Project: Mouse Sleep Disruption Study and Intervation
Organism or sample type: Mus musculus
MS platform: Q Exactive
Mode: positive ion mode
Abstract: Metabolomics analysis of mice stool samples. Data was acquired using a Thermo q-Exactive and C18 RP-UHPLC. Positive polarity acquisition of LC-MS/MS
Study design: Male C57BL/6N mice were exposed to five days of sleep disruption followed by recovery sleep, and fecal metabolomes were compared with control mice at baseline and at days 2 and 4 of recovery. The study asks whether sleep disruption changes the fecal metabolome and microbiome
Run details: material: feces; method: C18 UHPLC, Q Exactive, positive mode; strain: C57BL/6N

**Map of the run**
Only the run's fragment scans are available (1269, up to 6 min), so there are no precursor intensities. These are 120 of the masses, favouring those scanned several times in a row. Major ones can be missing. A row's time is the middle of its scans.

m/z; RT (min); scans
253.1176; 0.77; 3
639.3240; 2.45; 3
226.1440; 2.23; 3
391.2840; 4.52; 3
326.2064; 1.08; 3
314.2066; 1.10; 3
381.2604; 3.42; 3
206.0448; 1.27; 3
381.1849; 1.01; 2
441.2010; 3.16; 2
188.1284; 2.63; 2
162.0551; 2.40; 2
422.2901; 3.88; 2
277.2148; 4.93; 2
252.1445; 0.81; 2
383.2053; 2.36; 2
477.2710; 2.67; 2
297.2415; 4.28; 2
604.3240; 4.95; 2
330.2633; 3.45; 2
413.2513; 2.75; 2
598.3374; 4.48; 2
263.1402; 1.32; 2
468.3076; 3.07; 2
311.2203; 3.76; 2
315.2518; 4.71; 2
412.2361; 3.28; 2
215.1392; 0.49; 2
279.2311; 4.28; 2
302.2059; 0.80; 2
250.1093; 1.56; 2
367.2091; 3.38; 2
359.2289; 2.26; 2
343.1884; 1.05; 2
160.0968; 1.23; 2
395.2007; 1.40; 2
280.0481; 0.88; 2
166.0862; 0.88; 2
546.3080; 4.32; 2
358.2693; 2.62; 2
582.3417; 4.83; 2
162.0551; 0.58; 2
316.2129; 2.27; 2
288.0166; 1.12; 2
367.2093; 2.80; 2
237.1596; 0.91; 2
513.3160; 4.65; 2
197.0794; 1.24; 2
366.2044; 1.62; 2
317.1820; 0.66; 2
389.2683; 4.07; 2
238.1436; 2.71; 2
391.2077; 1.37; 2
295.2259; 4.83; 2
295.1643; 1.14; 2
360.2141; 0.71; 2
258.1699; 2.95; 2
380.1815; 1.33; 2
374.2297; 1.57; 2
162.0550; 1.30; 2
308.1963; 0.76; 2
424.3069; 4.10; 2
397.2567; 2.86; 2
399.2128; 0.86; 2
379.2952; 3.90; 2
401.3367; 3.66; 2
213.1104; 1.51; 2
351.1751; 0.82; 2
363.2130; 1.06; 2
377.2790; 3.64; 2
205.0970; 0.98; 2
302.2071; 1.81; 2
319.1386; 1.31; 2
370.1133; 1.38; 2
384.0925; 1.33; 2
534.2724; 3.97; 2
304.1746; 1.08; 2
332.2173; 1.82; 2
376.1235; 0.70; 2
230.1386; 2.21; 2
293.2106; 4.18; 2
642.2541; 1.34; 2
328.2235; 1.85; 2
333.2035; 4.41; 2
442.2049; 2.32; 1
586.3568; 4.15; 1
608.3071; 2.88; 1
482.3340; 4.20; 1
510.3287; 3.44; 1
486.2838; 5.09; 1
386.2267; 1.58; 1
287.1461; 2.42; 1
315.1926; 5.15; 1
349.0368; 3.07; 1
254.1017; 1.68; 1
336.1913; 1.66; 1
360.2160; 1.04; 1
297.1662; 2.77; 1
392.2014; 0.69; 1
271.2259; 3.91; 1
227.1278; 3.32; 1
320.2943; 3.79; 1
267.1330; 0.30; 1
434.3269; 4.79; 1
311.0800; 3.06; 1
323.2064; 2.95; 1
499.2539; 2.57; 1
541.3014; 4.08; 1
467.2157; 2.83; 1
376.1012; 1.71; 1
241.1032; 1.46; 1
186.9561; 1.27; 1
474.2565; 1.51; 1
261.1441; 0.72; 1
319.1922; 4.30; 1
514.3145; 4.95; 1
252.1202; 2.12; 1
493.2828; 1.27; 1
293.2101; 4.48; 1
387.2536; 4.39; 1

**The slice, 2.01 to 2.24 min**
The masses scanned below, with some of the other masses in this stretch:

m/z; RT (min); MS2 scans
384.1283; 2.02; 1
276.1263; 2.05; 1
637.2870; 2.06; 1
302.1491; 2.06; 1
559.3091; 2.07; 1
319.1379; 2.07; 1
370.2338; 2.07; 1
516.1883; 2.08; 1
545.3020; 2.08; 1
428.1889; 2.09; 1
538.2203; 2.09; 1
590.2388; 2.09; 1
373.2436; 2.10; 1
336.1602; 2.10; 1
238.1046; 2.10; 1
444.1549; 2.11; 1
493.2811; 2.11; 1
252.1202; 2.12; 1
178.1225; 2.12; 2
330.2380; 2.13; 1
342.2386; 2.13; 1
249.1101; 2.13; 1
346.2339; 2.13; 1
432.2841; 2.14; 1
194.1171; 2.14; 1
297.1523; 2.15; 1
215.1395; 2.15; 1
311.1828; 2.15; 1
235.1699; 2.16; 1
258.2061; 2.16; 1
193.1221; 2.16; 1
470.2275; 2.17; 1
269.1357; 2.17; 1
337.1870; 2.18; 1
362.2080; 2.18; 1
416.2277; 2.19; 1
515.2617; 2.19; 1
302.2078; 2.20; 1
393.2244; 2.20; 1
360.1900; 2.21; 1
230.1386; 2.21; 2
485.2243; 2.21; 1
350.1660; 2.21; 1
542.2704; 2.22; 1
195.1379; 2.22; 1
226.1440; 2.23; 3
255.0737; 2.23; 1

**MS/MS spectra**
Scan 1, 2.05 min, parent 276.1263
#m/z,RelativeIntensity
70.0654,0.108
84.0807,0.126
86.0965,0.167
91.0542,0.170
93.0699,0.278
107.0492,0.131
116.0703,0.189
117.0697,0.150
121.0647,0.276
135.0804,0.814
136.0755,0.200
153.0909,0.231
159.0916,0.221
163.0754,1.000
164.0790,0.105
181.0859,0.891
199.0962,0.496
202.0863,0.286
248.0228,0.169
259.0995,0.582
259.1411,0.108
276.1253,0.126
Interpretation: The ion is C12H22NO4S+.
Fragment ions:
- 91.0542: C7H7+
- 93.0699: C7H9+
- 107.0492: C7H7O+
- 117.0697: C9H9+
- 121.0647: C8H9O+
- 135.0804: C9H11O+
- 153.0909: C9H13O2+
- 163.0754: C10H11O2+
- 181.0859: C10H13O3+
- 199.0962: C10H15O4+ loss of C2H7NS
- 259.0995: C12H19O4S+ loss of NH3
- 276.1253: C12H22NO4S+ precursor

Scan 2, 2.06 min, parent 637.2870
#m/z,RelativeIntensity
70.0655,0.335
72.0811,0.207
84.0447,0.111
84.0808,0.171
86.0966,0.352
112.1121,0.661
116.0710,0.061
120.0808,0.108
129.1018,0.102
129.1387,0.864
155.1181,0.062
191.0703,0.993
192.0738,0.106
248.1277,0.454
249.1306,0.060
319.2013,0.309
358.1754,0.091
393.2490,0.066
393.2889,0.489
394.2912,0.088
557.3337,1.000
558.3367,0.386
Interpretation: Neutral losses: SO3 to 557.3337. By mass alone: 129.1387 C7H17N2+, 120.0808 C8H10N+, 116.0710 C5H10NO2+, 112.1121 C7H14N+, 86.0966 C5H12N+, 84.0808 C5H10N+, 84.0447 C4H6NO+, 72.0811 C4H10N+, 70.0655 C4H8N+. Formula: undetermined. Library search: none.

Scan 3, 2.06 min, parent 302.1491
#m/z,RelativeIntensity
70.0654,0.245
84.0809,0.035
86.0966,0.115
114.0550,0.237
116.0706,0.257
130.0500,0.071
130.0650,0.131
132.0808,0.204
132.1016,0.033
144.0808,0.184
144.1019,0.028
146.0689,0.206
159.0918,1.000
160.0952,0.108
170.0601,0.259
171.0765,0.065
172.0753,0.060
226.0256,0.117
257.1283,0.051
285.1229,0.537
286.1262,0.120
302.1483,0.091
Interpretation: C16H19N3O3, [M+H]+: trp-pro or an isomer (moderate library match). NC(Cc1c[nH]c2ccccc12)C(=O)N1CCCC1C(=O)O. Belongs to Organic acids and derivatives / Carboxylic acids and derivatives.
Fragment ions:
- 132.0808: C9H10N+
- 144.0808: C10H10N+
- 159.0918: C10H11N2+
- 170.0601: C11H8NO+
- 257.1283: C15H17N2O2+ loss of CH3NO
- 285.1229: C16H17N2O3+ loss of NH3
- 302.1483: C16H20N3O3+ precursor

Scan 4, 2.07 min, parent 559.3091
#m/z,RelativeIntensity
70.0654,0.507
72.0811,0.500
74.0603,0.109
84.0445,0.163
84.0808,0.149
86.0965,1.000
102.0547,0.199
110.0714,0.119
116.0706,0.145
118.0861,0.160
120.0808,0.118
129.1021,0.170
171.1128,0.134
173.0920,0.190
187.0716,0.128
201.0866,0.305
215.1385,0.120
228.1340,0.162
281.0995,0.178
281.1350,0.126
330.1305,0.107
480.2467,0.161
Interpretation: C24H43N6O9+; most likely C24H42N6O9 as [M+H]+. No structure assigned. This scan alone may not settle the call.
Fragment ions:
- 70.0654: C4H8N+
- 72.0811: C4H10N+
- 74.0603: C3H8NO+
- 84.0445: C4H6NO+
- 84.0808: C5H10N+
- 86.0965: C5H12N+
- 102.0547: C4H8NO2+
- 110.0714: C5H8N3+
- 116.0706: C5H10NO2+
- 118.0861: C5H12NO2+
- 120.0808: C8H10N+
- 129.1021: C6H13N2O+
- 171.1128: C8H15N2O2+
- 173.0920: C7H13N2O3+
- 201.0866: C8H13N2O4+
- 215.1385: C10H19N2O3+
- 228.1340: C10H18N3O3+
- 330.1305: C13H20N3O7+
- 480.2467: C22H34N5O7+

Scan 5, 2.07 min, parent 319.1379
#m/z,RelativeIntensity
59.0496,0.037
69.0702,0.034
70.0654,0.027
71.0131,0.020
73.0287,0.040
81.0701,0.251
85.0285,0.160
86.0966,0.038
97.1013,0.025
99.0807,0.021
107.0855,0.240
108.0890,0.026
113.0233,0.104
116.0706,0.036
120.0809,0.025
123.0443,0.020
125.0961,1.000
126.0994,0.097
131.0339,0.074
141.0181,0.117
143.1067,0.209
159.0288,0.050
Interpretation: The ion is C14H23O8+.
Fragment ions:
- 73.0287: C3H5O2+
- 81.0701: C6H9+
- 85.0285: C4H5O2+
- 107.0855: C8H11+
- 113.0233: C5H5O3+
- 125.0961: C8H13O+
- 131.0339: C5H7O4+
- 141.0181: C6H5O4+
- 143.1067: C8H15O2+
- 159.0288: C6H7O5+

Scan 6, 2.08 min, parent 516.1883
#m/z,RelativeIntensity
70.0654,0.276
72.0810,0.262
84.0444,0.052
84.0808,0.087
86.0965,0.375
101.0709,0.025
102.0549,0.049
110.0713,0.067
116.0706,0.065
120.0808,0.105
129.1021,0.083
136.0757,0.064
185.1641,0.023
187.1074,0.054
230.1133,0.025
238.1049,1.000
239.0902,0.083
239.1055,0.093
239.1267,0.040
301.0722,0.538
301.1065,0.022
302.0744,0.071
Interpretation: By mass alone: 120.0808 C8H10N+, 116.0706 C5H10NO2+, 86.0965 C5H12N+, 84.0808 C5H10N+, 84.0444 C4H6NO+, 72.0810 C4H10N+, 70.0654 C4H8N+. Formula: undetermined. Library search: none.

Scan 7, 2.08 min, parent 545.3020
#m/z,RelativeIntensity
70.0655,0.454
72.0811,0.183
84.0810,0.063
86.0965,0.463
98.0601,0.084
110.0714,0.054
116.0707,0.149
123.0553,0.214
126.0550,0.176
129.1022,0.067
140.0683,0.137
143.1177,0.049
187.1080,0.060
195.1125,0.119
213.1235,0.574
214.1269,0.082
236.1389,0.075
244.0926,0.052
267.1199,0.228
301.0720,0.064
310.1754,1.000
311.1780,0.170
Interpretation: Ion formula probably C24H42N5O9+. The selected precursor is its M+1 isotope peak.

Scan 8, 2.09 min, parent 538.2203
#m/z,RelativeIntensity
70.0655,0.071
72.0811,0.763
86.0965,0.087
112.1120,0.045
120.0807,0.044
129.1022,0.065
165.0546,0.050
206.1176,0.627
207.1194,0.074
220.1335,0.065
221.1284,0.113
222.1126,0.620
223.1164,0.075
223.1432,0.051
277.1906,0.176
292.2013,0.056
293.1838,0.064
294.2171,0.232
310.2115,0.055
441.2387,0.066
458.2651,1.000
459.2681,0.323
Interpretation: C25H36N3O8S+; most likely C25H35N3O8S as [M+H]+. No structure assigned.
Fragment ions:
- 70.0655: C4H8N+
- 72.0811: C4H10N+
- 86.0965: C5H12N+
- 112.1120: C7H14N+
- 120.0807: C8H10N+
- 129.1022: C6H13N2O+
- 165.0546: C9H9O3+
- 206.1176: C12H16NO2+
- 220.1335: C13H18NO2+
- 221.1284: C12H17N2O2+
- 222.1126: C12H16NO3+
- 223.1432: C12H19N2O2+
- 277.1906: C16H25N2O2+
- 292.2013: C16H26N3O2+
- 294.2171: C16H28N3O2+
- 310.2115: C16H28N3O3+
- 441.2387: C25H33N2O5+ loss of H3NO3S
- 458.2651: C25H36N3O5+ loss of SO3

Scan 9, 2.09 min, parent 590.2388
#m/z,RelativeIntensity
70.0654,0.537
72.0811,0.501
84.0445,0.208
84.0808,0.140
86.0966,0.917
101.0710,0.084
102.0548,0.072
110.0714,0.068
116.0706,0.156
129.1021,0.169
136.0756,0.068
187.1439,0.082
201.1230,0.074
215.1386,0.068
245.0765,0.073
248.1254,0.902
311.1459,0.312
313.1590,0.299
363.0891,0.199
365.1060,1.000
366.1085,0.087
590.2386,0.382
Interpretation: By mass alone: 116.0706 C5H10NO2+, 102.0548 C4H8NO2+, 101.0710 C4H9N2O+, 86.0966 C5H12N+, 84.0808 C5H10N+, 84.0445 C4H6NO+, 72.0811 C4H10N+, 70.0654 C4H8N+. Formula: undetermined. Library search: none.

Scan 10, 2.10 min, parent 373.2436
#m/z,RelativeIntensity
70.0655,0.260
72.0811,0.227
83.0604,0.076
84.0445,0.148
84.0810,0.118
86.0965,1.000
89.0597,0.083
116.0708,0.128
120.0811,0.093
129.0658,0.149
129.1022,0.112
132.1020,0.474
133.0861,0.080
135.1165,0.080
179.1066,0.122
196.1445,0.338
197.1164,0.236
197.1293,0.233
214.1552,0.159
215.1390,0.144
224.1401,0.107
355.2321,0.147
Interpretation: C17H33N4O5+; most likely C17H32N4O5 as [M+H]+. No structure assigned.
Structure candidates for C17H32N4O5 [M+H]+, most likely first:
- Gln-Ile-Leu, CCC(C)C(NC(=O)C(N)CCC(N)=O)C(=O)NC(CC(C)C)C(=O)O, p=8%
- Gln-Leu-Ile, CCC(C)C(NC(=O)C(CC(C)C)NC(=O)C(N)CCC(N)=O)C(=O)O, p=5%
- Gln-Leu-Leu, CC(C)CC(NC(=O)C(CC(C)C)NC(=O)C(N)CCC(N)=O)C(=O)O, p=5%
- other, p=82%
Fragment ions:
- 70.0655: C4H8N+
- 72.0811: C4H10N+
- 83.0604: C4H7N2+
- 84.0445: C4H6NO+
- 84.0810: C5H10N+
- 86.0965: C5H12N+
- 116.0708: C5H10NO2+
- 120.0811: C8H10N+
- 129.0658: C5H9N2O2+
- 129.1022: C6H13N2O+
- 132.1020: C6H14NO2+
- 135.1165: C10H15+
- 179.1066: C11H15O2+
- 196.1445: C10H18N3O+
- 197.1164: C11H17O3+
- 197.1293: C10H17N2O2+
- 214.1552: C10H20N3O2+
- 215.1390: C10H19N2O3+
- 224.1401: C11H18N3O2+
- 355.2321: C17H31N4O4+ loss of H2O

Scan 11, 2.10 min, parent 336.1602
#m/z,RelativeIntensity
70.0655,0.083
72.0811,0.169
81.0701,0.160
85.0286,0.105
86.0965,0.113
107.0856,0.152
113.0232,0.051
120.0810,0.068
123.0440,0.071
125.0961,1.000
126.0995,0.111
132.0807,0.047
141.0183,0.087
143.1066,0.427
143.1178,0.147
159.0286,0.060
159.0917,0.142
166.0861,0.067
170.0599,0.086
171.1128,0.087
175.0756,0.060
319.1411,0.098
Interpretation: Ion formula probably C13H26N3O5S+. This spectrum alone may not be enough to confirm it.
Fragment ions:
- 70.0655: C4H8N+
- 72.0811: C4H10N+
- 81.0701: C6H9+
- 85.0286: C4H5O2+
- 86.0965: C5H12N+
- 107.0856: C8H11+
- 113.0232: C5H5O3+
- 120.0810: C8H10N+
- 123.0440: C7H7O2+
- 125.0961: C8H13O+
- 132.0807: C9H10N+
- 141.0183: C6H5O4+
- 143.1066: C8H15O2+
- 143.1178: C7H15N2O+
- 159.0286: C6H7O5+
- 159.0917: C10H11N2+
- 166.0861: C9H12NO2+
- 171.1128: C8H15N2O2+
- 175.0756: C11H11O2+

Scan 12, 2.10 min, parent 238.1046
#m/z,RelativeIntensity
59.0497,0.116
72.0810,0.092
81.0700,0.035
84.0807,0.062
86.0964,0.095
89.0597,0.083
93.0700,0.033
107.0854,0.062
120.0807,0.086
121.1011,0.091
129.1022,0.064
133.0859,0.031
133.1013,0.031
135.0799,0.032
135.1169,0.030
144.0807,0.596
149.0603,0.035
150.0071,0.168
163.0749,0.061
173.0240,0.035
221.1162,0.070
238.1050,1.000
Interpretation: C10H17NNaO4+; most likely C10H17NO4 as [M+Na]+. No structure assigned. Likely class: Carboxylic acids and derivatives. Another ion of the same compound would help confirm this.
Fragment ions:
- 59.0497: C3H7O+
- 72.0810: C4H10N+
- 81.0700: C6H9+
- 84.0807: C5H10N+
- 86.0964: C5H12N+
- 89.0597: C4H9O2+
- 93.0700: C7H9+
- 107.0854: C8H11+
- 120.0807: C8H10N+
- 121.1011: C9H13+
- 133.0859: C6H13O3+
- 135.0799: C9H11O+
- 144.0807: C10H10N+
- 149.0603: C9H9O2+
- 163.0749: C10H11O2+
- 238.1050: C10H17NNaO4+ precursor

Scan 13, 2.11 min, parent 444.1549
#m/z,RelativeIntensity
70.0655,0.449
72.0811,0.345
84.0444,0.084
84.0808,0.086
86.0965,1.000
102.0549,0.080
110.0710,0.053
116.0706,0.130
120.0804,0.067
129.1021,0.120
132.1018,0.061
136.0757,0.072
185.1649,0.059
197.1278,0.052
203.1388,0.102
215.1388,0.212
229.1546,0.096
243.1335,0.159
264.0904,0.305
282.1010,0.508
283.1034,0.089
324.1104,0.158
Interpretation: Neutral losses: C6H10O5 to 282.1010, C6H12O6 to 264.0904. By mass alone: 120.0804 C8H10N+, 116.0706 C5H10NO2+, 102.0549 C4H8NO2+, 86.0965 C5H12N+, 84.0808 C5H10N+, 84.0444 C4H6NO+, 72.0811 C4H10N+, 70.0655 C4H8N+. Candidate ion formulas, none certain: C25H22N3O5+, score 0.14. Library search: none.

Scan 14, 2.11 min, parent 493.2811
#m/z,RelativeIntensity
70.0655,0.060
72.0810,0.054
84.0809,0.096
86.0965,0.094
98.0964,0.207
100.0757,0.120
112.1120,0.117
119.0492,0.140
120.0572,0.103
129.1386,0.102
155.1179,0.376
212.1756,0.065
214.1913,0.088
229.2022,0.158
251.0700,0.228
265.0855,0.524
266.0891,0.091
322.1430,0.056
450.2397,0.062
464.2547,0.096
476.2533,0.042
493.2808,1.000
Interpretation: [M+H]+ of C28H36N4O4; a weak lead is O=C1C2c3cc(ccc3OC2c2ccc(O)cc2)C2CC(O)=NCCCN1CCCCNCCCN2 or something close to it.
Structure candidates for C28H36N4O4 [M+H]+, most likely first:
- O=C1C2c3cc(ccc3OC2c2ccc(O)cc2)C2CC(O)=NCCCN1CCCCNCCCN2, p=35%
- O=C1CC2NCCCNCCCCN(CCCN1)C(=O)C=Cc1ccc(O)c(c1)Oc1ccc2cc1, p=12%
- O=C1CC2NCCCNCCCCN(CCCN1)C(=O)C1c3c(cccc32)OC1c1ccc(O)cc1, p=11%
- O=C1CC2NCCCCNCCCN(CCCN1)C(=O)C1c3cc2ccc3OC1c1ccc(O)cc1, p=6%
- other, p=36%
Fragment ions:
- 70.0655: C4H8N+
- 72.0810: C4H10N+
- 84.0809: C5H10N+
- 86.0965: C5H12N+
- 98.0964: C6H12N+
- 100.0757: C5H10NO+
- 112.1120: C7H14N+
- 119.0492: C8H7O+
- 120.0572: C8H8O+•
- 129.1386: C7H17N2+
- 155.1179: C8H15N2O+
- 212.1756: C11H22N3O+
- 214.1913: C11H24N3O+
- 229.2022: C11H25N4O+
- 251.0700: C16H11O3+
- 265.0855: C17H13O3+
- 322.1430: C20H20NO3+
- 450.2397: C26H32N3O4+ loss of C2H5N
- 464.2547: C27H34N3O4+ loss of CH3N
- 476.2533: C28H34N3O4+ loss of NH3
- 493.2808: C28H37N4O4+ precursor

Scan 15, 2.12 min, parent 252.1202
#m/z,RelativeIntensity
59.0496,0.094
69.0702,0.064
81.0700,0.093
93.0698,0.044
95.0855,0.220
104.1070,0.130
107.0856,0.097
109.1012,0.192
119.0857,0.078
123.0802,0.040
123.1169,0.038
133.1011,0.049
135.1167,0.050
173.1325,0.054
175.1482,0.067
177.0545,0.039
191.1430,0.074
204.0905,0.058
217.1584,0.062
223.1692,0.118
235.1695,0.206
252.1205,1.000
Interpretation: C11H19NNaO4+; most likely C11H19NO4 as [M+Na]+. No structure assigned. Likely class: Carboxylic acids and derivatives. Another ion of the same compound would help confirm this.
Fragment ions:
- 59.0496: C3H7O+
- 69.0702: C5H9+
- 81.0700: C6H9+
- 93.0698: C7H9+
- 95.0855: C7H11+
- 104.1070: C5H14NO+
- 107.0856: C8H11+
- 109.1012: C8H13+
- 119.0857: C9H11+
- 123.0802: C8H11O+
- 123.1169: C9H15+
- 133.1011: C10H13+
- 135.1167: C10H15+
- 252.1205: C11H19NNaO4+ precursor

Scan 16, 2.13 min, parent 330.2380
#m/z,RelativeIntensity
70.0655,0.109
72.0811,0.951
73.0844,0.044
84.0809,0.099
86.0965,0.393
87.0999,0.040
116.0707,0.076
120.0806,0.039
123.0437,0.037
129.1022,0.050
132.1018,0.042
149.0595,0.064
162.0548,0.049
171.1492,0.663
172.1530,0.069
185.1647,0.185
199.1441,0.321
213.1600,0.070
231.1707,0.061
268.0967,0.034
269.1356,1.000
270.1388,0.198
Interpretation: The ion is C16H32N3O4+.
Fragment ions:
- 70.0655: C4H8N+
- 72.0811: C4H10N+
- 84.0809: C5H10N+
- 86.0965: C5H12N+
- 116.0707: C5H10NO2+
- 129.1022: C6H13N2O+
- 132.1018: C6H14NO2+
- 149.0595: C9H9O2+
- 162.0548: C9H8NO2+
- 171.1492: C9H19N2O+
- 185.1647: C10H21N2O+
- 199.1441: C10H19N2O2+
- 213.1600: C11H21N2O2+
- 231.1707: C11H23N2O3+ loss of C5H9NO

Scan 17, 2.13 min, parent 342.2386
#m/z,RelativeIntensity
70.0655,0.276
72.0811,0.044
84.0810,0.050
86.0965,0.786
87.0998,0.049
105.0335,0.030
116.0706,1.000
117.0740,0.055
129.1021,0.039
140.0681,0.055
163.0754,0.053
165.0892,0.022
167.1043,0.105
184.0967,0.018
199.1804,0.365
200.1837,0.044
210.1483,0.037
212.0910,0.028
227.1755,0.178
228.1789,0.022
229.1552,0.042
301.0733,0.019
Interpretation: [M+H]+ of C17H31N3O4; a weak lead is Ile-Ile-Pro, CCC(C)C(N)C(=O)NC(C(=O)N1CCCC1C(=O)O)C(C)CC or something close to it. Likely class: Carboxylic acids and derivatives.
Structure candidates for C17H31N3O4 [M+H]+, most likely first:
- Ile-Ile-Pro, CCC(C)C(N)C(=O)NC(C(=O)N1CCCC1C(=O)O)C(C)CC, p=25%
- Ile-Leu-Pro, CCC(C)C(N)C(=O)NC(CC(C)C)C(=O)N1CCCC1C(=O)O, p=8%
- Leu-Ile-Pro, CCC(C)C(NC(=O)C(N)CC(C)C)C(=O)N1CCCC1C(=O)O, p=5%
- Leu-Leu-Pro, CC(C)CC(N)C(=O)NC(CC(C)C)C(=O)N1CCCC1C(=O)O, p=5%
- other, p=57%
Fragment ions:
- 70.0655: C4H8N+
- 72.0811: C4H10N+
- 84.0810: C5H10N+
- 86.0965: C5H12N+
- 116.0706: C5H10NO2+
- 163.0754: C10H11O2+
- 167.1043: C8H13N3O+•
- 199.1804: C11H23N2O+
- 227.1755: C12H23N2O2+
- 229.1552: C11H21N2O3+

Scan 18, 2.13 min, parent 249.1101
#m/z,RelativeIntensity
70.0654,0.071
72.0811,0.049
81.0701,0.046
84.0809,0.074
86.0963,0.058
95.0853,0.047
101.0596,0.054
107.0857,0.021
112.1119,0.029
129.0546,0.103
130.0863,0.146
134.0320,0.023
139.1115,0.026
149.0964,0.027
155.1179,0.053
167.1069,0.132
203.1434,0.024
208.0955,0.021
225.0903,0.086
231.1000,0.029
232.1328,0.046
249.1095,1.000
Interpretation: Neutral losses: H2O to 231.1000. By mass alone: 112.1119 C7H14N+, 107.0857 C8H11+, 95.0853 C7H11+, 86.0963 C5H12N+, 84.0809 C5H10N+, 81.0701 C6H9+, 72.0811 C4H10N+, 70.0654 C4H8N+. Formula: undetermined. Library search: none.

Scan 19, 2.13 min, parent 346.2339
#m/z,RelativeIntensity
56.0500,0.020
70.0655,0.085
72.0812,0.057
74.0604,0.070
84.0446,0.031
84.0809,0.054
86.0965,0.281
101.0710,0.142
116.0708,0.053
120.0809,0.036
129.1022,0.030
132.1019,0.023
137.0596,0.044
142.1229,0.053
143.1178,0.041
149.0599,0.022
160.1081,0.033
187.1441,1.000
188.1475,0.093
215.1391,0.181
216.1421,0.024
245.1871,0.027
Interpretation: C16H32N3O5+; most likely C16H31N3O5 as [M+H]+. No structure assigned. Likely class: Polypeptides.
Structure candidates for C16H31N3O5 [M+H]+, most likely first:
- Thr-Ile-Ile, CCC(C)C(NC(=O)C(NC(=O)C(N)C(C)O)C(C)CC)C(=O)O, p=13%
- Thr-Ile-Leu, CCC(C)C(NC(=O)C(N)C(C)O)C(=O)NC(CC(C)C)C(=O)O, p=7%
- Thr-Leu-Ile, CCC(C)C(NC(=O)C(CC(C)C)NC(=O)C(N)C(C)O)C(=O)O, p=5%
- other, p=75%
Fragment ions:
- 70.0655: C4H8N+
- 72.0812: C4H10N+
- 74.0604: C3H8NO+
- 84.0809: C5H10N+
- 86.0965: C5H12N+
- 101.0710: C4H9N2O+
- 116.0708: C5H10NO2+
- 137.0596: C8H9O2+
- 142.1229: C8H16NO+
- 143.1178: C7H15N2O+
- 187.1441: C9H19N2O2+
- 215.1391: C10H19N2O3+

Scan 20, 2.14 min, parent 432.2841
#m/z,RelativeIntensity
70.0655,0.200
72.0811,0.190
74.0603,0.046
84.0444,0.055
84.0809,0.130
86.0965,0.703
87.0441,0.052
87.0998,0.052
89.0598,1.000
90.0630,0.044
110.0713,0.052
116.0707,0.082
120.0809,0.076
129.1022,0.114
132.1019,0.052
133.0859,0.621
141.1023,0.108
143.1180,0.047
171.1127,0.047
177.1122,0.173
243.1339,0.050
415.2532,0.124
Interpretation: By mass alone: 120.0809 C8H10N+, 116.0707 C5H10NO2+, 89.0598 C4H9O2+, 87.0441 C4H7O2+, 86.0965 C5H12N+, 84.0809 C5H10N+, 84.0444 C4H6NO+, 72.0811 C4H10N+, 70.0655 C4H8N+. Formula: undetermined. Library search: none.

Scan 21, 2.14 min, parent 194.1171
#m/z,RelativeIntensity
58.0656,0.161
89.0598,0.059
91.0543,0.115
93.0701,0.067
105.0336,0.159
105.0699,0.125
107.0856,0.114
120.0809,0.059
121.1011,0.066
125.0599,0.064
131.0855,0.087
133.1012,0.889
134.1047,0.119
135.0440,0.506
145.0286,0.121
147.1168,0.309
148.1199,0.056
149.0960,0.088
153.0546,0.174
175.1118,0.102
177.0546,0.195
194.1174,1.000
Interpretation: C11H16NO2+; most likely C11H15NO2 as [M+H]+. No structure assigned.
Fragment ions:
- 58.0656: C3H8N+
- 91.0543: C7H7+
- 93.0701: C7H9+
- 105.0336: C7H5O+ loss of C4H11NO
- 105.0699: C8H9+ loss of C3H7NO2
- 107.0856: C8H11+ loss of C3H5NO2
- 120.0809: C8H10N+ loss of C3H6O2
- 121.1011: C9H13+ loss of C2H3NO2
- 125.0599: C7H9O2+ loss of C4H7N
- 131.0855: C10H11+ loss of CH5NO2
- 133.1012: C10H13+ loss of CH3NO2
- 135.0440: C8H7O2+ loss of C3H9N
- 149.0960: C10H13O+ loss of CH3NO
- 194.1174: C11H16NO2+ precursor

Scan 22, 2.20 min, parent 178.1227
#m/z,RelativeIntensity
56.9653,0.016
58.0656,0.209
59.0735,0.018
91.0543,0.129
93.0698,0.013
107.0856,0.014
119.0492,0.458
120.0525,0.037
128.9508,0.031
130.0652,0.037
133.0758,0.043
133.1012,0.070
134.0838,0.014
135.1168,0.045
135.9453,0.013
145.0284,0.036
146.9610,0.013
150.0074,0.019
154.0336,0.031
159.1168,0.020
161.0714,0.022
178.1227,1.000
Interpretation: The ion is C11H16NO+.
Structure candidates for C11H16NO [M]+, most likely first:
- (3-formylphenyl)methyl-trimethylazanium, C[N+](C)(C)Cc1cccc(C=O)c1, p=8%
- (2-formylphenyl)methyl-trimethylazanium, C[N+](C)(C)Cc1ccccc1C=O, p=5%
- other, p=87%
Fragment ions:
- 58.0656: C3H8N+
- 91.0543: C7H7+ loss of C4H9NO
- 119.0492: C8H7O+ loss of C3H9N
- 130.0652: C9H8N+
- 133.1012: C10H13+ loss of CH3NO
- 135.1168: C10H15+ loss of HNCO
- 178.1227: C11H16NO+ precursor

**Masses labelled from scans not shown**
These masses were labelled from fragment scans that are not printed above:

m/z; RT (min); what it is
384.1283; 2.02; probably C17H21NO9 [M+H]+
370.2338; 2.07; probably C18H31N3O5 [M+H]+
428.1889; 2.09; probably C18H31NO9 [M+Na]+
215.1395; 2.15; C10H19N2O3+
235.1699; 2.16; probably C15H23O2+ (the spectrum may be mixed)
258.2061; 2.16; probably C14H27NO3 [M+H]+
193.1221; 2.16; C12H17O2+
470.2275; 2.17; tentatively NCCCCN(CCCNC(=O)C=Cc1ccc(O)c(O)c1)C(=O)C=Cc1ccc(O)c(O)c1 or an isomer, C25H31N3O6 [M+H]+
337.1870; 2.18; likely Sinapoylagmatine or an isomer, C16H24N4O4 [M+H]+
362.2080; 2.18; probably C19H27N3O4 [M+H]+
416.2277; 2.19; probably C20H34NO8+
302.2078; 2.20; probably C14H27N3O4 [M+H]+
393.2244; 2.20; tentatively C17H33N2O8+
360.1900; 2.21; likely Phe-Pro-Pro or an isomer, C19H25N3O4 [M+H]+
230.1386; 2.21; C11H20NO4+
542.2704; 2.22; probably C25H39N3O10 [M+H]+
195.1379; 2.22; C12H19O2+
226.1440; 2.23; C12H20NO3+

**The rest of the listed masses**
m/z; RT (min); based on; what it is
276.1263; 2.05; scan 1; C12H22NO4S+
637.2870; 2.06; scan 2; unknown
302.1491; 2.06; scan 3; tentatively trp-pro or an isomer, C16H19N3O3 [M+H]+
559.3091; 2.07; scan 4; probably C24H42N6O9 [M+H]+
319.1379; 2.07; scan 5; C14H23O8+
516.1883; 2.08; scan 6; unknown
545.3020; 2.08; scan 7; perhaps an isotope peak of C24H42N5O9+
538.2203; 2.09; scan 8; probably C25H35N3O8S [M+H]+
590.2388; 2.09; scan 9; unknown
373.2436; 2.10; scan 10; probably C17H32N4O5 [M+H]+
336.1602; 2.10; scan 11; tentatively C13H26N3O5S+
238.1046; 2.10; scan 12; probably C10H17NO4 [M+Na]+
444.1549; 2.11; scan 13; unknown
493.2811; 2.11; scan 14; tentatively O=C1C2c3cc(ccc3OC2c2ccc(O)cc2)C2CC(O)=NCCCN1CCCCNCCCN2 or an isomer, C28H36N4O4 [M+H]+
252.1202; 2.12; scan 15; probably C11H19NO4 [M+Na]+
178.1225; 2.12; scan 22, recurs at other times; C11H16NO+ (perhaps background, or a peak's tail)
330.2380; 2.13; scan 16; C16H32N3O4+
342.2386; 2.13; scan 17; tentatively Ile-Ile-Pro or an isomer, C17H31N3O4 [M+H]+
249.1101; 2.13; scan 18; unknown
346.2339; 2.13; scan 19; probably C16H31N3O5 [M+H]+
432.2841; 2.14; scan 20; unknown
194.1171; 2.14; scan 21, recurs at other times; probably C11H15NO2 [M+H]+ (perhaps background, or a peak's tail)
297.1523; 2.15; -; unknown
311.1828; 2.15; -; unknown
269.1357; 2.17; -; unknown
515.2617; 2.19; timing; probably [M+Na]+ of the molecule that gives 493.2811 (C28H36N4O4)
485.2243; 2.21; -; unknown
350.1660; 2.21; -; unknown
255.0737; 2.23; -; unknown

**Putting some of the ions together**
- At 2.11 min, 2 masses probably come from one molecule, tentatively O=C1C2c3cc(ccc3OC2c2ccc(O)cc2)C2CC(O)=NCCCN1CCCCNCCCN2 or an isomer (C28H36N4O4): 493.2811 [M+H]+ and 515.2617 [M+Na]+.